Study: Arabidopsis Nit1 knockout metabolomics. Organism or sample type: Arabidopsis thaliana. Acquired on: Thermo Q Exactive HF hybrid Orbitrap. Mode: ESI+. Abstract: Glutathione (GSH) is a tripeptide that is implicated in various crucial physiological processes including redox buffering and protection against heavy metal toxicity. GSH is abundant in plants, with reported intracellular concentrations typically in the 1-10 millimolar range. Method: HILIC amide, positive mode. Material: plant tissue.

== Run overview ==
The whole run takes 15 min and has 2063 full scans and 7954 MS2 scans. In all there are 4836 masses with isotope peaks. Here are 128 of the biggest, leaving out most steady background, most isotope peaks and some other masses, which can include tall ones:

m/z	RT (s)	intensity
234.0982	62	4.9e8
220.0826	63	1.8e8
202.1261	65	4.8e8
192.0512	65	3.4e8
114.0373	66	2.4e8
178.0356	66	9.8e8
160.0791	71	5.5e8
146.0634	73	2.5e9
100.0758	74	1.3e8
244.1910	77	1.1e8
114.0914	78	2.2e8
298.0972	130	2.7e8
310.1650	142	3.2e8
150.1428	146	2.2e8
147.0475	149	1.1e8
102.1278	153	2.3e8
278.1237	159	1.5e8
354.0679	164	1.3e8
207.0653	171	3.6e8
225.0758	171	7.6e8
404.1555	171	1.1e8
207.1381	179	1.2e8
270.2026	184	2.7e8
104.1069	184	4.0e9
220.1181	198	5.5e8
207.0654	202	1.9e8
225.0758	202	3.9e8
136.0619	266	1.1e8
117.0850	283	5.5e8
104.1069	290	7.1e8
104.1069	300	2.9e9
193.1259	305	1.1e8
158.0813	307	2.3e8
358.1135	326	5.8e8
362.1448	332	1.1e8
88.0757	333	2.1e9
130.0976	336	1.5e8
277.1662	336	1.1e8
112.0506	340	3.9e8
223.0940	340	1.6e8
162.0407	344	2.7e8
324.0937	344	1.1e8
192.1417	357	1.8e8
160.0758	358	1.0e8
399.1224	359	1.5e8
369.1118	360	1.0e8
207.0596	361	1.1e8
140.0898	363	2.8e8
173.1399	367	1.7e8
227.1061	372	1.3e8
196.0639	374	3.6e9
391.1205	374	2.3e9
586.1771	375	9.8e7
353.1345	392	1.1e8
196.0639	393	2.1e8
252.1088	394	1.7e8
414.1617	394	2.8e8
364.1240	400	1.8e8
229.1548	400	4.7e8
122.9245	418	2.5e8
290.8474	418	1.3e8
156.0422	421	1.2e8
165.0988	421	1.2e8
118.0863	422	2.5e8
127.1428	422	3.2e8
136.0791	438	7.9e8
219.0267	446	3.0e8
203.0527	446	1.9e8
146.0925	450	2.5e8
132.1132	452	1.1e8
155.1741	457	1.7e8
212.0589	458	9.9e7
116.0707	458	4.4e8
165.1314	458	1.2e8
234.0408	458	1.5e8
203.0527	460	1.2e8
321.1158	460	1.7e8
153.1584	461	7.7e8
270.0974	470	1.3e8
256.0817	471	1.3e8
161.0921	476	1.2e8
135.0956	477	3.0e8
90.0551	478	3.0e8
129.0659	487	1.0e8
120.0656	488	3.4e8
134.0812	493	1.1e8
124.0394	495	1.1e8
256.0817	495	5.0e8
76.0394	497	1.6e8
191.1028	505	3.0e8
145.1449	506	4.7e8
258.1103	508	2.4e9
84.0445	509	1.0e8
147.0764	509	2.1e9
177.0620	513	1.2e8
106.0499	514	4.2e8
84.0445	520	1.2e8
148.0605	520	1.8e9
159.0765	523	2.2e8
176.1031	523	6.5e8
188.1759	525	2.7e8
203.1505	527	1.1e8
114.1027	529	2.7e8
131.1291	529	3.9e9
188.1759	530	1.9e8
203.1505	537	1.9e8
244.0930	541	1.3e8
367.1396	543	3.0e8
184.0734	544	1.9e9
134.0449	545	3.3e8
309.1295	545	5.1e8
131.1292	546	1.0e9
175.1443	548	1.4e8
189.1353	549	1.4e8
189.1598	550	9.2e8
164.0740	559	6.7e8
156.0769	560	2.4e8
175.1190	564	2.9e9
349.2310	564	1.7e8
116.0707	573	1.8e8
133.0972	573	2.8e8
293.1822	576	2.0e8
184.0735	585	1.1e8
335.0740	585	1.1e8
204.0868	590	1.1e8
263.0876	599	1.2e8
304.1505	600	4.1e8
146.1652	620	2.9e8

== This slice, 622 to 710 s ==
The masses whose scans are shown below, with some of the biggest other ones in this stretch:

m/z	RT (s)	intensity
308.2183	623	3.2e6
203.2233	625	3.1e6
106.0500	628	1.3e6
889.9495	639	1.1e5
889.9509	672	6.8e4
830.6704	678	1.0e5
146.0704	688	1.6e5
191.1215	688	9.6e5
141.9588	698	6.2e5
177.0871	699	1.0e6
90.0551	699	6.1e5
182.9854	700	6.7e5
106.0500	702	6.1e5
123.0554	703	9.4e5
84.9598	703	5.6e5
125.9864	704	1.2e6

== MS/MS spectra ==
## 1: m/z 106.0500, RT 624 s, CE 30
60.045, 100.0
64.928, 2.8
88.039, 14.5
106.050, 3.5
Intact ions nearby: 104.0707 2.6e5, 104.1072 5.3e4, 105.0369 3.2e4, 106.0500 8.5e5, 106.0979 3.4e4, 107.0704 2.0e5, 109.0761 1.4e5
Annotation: Tentatively SERINE, NC(CO)C(=O)O (C3H7NO3, [M+H]+). (p = 0.62).
Structure candidates for C3H7NO3 [M+H]+, most likely first: SERINE, NC(CO)C(=O)O: 0.62; other: 0.38
Assigned peaks: 60.045 = C2H6NO+ (CH2O2 lost); 88.039 = C3H6NO2+ (H2O lost); 106.050 = precursor

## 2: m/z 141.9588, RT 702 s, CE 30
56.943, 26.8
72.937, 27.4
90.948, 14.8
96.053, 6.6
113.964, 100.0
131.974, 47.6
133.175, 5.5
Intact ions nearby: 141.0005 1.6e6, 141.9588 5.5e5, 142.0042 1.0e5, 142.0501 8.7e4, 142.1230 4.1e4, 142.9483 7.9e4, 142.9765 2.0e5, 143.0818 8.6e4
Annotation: Likely inorganic or metal-containing ion. (p = 0.80)

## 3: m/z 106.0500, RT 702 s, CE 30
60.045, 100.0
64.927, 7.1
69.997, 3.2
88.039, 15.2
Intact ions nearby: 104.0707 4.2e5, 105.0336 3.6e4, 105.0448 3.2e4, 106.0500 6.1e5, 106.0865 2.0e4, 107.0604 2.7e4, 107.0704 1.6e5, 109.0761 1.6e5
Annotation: Tentatively SERINE, NC(CO)C(=O)O (C3H7NO3, [M+H]+). (p = 0.62).
Structure candidates for C3H7NO3 [M+H]+, most likely first: SERINE, NC(CO)C(=O)O: 0.62; other: 0.38
Assigned peaks: 60.045 = C2H6NO+ (CH2O2 lost); 88.039 = C3H6NO2+ (H2O lost)

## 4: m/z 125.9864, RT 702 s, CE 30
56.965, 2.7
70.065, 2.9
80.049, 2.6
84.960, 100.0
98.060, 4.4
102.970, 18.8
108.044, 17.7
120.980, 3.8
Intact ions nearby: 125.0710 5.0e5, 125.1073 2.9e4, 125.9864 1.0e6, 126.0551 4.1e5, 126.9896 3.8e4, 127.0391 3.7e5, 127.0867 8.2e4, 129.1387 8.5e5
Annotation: Probably not a sample metabolite as such: calcium adduct ion, CaC3H4NO2+. (p = 0.65)

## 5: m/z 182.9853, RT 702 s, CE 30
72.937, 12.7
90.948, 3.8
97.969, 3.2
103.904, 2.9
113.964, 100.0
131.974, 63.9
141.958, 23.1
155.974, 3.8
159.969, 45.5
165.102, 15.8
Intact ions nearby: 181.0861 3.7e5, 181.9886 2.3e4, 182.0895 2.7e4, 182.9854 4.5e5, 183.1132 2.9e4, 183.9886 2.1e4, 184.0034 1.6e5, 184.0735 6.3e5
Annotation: Likely inorganic or metal-containing ion. (p = 0.80)

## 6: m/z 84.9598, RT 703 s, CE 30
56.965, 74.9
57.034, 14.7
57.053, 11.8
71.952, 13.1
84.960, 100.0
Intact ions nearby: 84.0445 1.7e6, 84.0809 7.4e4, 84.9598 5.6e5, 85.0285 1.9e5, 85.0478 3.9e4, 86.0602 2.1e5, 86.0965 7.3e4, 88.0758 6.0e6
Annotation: Likely inorganic or metal-containing ion. (p = 0.80)

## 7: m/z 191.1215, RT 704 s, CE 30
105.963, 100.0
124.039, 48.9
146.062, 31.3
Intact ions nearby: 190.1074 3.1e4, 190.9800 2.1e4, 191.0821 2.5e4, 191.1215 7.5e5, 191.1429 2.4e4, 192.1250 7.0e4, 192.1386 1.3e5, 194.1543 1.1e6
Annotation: Likely inorganic or metal-containing ion. A better scan would help confirm this. (p = 0.78)

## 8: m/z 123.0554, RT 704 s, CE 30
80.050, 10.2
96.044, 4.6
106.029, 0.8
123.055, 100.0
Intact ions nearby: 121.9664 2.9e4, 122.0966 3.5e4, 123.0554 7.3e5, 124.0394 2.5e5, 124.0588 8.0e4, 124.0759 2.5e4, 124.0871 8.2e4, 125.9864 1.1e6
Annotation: Likely Nicotinamide, NC(=O)c1cccnc1 (C6H6N2O, [M+H]+). (p = 0.75).
Structure candidates for C6H6N2O [M+H]+, most likely first: Nicotinamide, NC(=O)c1cccnc1: 0.75; other: 0.25
Assigned peaks: 80.050 = C5H6N+ (HNCO lost); 96.044 = C5H6NO+ (HCN lost); 106.029 = C6H4NO+ (NH3 lost); 123.055 = precursor

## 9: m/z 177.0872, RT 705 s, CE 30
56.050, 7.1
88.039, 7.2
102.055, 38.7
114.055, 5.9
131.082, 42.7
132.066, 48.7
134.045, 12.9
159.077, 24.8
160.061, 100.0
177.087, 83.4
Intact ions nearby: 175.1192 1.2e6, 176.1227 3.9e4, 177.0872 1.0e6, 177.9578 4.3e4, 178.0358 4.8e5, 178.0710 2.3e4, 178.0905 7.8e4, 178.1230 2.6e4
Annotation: Likely 2-[2-aminoethyl(carboxymethyl)amino]acetic acid, NCCN(CC(=O)O)CC(=O)O (C6H12N2O4, [M+H]+). (p = 0.71).
Structure candidates for C6H12N2O4 [M+H]+, most likely first: 2-[2-aminoethyl(carboxymethyl)amino]acetic acid, NCCN(CC(=O)O)CC(=O)O: 0.71; Ethylenediaminediacetic acid, O=C(O)CNCCNCC(=O)O: 0.04; other: 0.25
Assigned peaks: 56.050 = C3H6N+; 88.039 = C3H6NO2+ (C3H7NO2 lost); 102.055 = C4H8NO2+ (C2H5NO2 lost); 114.055 = C5H8NO2+ (CH5NO2 lost); 131.082 = C5H11N2O2+ (CH2O2 lost); 132.066 = C5H10NO3+ (CH3NO lost); 134.045 = C4H8NO4+ (C2H5N lost); 159.077 = C6H11N2O3+ (H2O lost); 160.061 = C6H10NO4+ (NH3 lost); 177.087 = precursor

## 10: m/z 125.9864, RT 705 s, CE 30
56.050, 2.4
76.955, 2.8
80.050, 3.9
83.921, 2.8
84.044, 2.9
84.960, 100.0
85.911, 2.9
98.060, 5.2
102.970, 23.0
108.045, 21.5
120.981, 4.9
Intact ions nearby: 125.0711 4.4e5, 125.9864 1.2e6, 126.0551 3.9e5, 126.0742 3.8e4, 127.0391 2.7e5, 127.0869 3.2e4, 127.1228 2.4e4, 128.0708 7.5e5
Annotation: Probably not a sample metabolite as such: calcium adduct ion, CaC3H4NO2+. (p = 0.65)

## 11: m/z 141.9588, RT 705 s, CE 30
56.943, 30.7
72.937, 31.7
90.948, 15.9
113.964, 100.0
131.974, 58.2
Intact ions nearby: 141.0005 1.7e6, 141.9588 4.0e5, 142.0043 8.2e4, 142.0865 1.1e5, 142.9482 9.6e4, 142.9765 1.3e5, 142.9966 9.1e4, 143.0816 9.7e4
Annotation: Likely inorganic or metal-containing ion. (p = 0.80)

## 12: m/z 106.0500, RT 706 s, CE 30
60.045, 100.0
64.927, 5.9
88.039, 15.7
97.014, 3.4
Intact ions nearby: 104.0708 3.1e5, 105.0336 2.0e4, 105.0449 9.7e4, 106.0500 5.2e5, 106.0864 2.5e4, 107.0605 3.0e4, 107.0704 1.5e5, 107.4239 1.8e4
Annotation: Tentatively SERINE, NC(CO)C(=O)O (C3H7NO3, [M+H]+). (p = 0.62).
Structure candidates for C3H7NO3 [M+H]+, most likely first: SERINE, NC(CO)C(=O)O: 0.62; other: 0.38
Assigned peaks: 60.045 = C2H6NO+ (CH2O2 lost); 88.039 = C3H6NO2+ (H2O lost)

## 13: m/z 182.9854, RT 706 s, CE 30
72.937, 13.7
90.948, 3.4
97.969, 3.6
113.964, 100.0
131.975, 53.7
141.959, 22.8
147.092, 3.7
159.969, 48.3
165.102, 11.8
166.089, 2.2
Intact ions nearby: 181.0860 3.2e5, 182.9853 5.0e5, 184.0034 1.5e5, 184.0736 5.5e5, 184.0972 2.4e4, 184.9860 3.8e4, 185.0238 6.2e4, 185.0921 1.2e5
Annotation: Likely inorganic or metal-containing ion. (p = 0.80)

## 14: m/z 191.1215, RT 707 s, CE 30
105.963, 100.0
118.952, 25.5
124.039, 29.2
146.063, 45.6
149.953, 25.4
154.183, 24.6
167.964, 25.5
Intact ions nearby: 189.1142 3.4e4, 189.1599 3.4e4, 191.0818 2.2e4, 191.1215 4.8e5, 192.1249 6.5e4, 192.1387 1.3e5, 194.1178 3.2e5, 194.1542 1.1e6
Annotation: Likely inorganic or metal-containing ion. A better scan would help confirm this. (p = 0.78)

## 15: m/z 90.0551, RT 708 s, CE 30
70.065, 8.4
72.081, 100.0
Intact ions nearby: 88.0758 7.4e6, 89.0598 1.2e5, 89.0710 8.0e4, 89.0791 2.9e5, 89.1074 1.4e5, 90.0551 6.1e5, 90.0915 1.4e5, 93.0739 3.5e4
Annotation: Composition C3H8NO2+; not identified further. Much of the strong signal is not assigned to this ion.

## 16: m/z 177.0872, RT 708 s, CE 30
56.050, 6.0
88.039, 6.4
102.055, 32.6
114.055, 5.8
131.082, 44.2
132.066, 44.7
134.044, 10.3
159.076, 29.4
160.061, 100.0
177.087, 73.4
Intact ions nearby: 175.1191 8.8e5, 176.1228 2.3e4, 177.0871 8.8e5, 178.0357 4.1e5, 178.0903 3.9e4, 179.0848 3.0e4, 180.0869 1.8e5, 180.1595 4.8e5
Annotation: Likely 2-[2-aminoethyl(carboxymethyl)amino]acetic acid, NCCN(CC(=O)O)CC(=O)O (C6H12N2O4, [M+H]+). (p = 0.71). Likely class: Carboxylic acids and derivatives.
Structure candidates for C6H12N2O4 [M+H]+, most likely first: 2-[2-aminoethyl(carboxymethyl)amino]acetic acid, NCCN(CC(=O)O)CC(=O)O: 0.71; Ethylenediaminediacetic acid, O=C(O)CNCCNCC(=O)O: 0.04; other: 0.25
Assigned peaks: 56.050 = C3H6N+; 88.039 = C3H6NO2+ (C3H7NO2 lost); 102.055 = C4H8NO2+ (C2H5NO2 lost); 114.055 = C5H8NO2+ (CH5NO2 lost); 131.082 = C5H11N2O2+ (CH2O2 lost); 132.066 = C5H10NO3+ (CH3NO lost); 134.044 = C4H8NO4+ (C2H5N lost); 159.076 = C6H11N2O3+ (H2O lost); 160.061 = C6H10NO4+ (NH3 lost); 177.087 = precursor

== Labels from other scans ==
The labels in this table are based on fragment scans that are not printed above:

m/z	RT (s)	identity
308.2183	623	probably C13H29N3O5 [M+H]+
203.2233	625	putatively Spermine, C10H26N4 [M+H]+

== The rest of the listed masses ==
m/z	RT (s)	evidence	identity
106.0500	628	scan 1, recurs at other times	tentatively SERINE, C3H7NO3 [M+H]+ (perhaps background, or a peak's tail)
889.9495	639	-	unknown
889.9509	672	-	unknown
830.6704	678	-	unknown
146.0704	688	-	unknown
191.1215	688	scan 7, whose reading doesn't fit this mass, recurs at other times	unknown (perhaps background, or a peak's tail)
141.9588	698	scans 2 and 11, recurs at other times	probably an inorganic or metal-containing ion (perhaps background, or a peak's tail)
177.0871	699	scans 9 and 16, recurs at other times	likely 2-[2-aminoethyl(carboxymethyl)amino]acetic acid, C6H12N2O4 [M+H]+, usually a lab contaminant (perhaps background, or a peak's tail)
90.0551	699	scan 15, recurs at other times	probably C3H8NO2+ (the spectrum may be mixed) (perhaps background, or a peak's tail)
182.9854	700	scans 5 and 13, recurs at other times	probably an inorganic or metal-containing ion (perhaps background, or a peak's tail)
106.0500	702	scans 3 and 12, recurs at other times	tentatively SERINE, C3H7NO3 [M+H]+ (perhaps background, or a peak's tail)
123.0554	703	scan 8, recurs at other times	likely Nicotinamide, C6H6N2O [M+H]+ (perhaps background, or a peak's tail)
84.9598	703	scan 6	probably an inorganic or metal-containing ion
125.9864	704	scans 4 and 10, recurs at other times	probably a calcium adduct ion (perhaps background, or a peak's tail)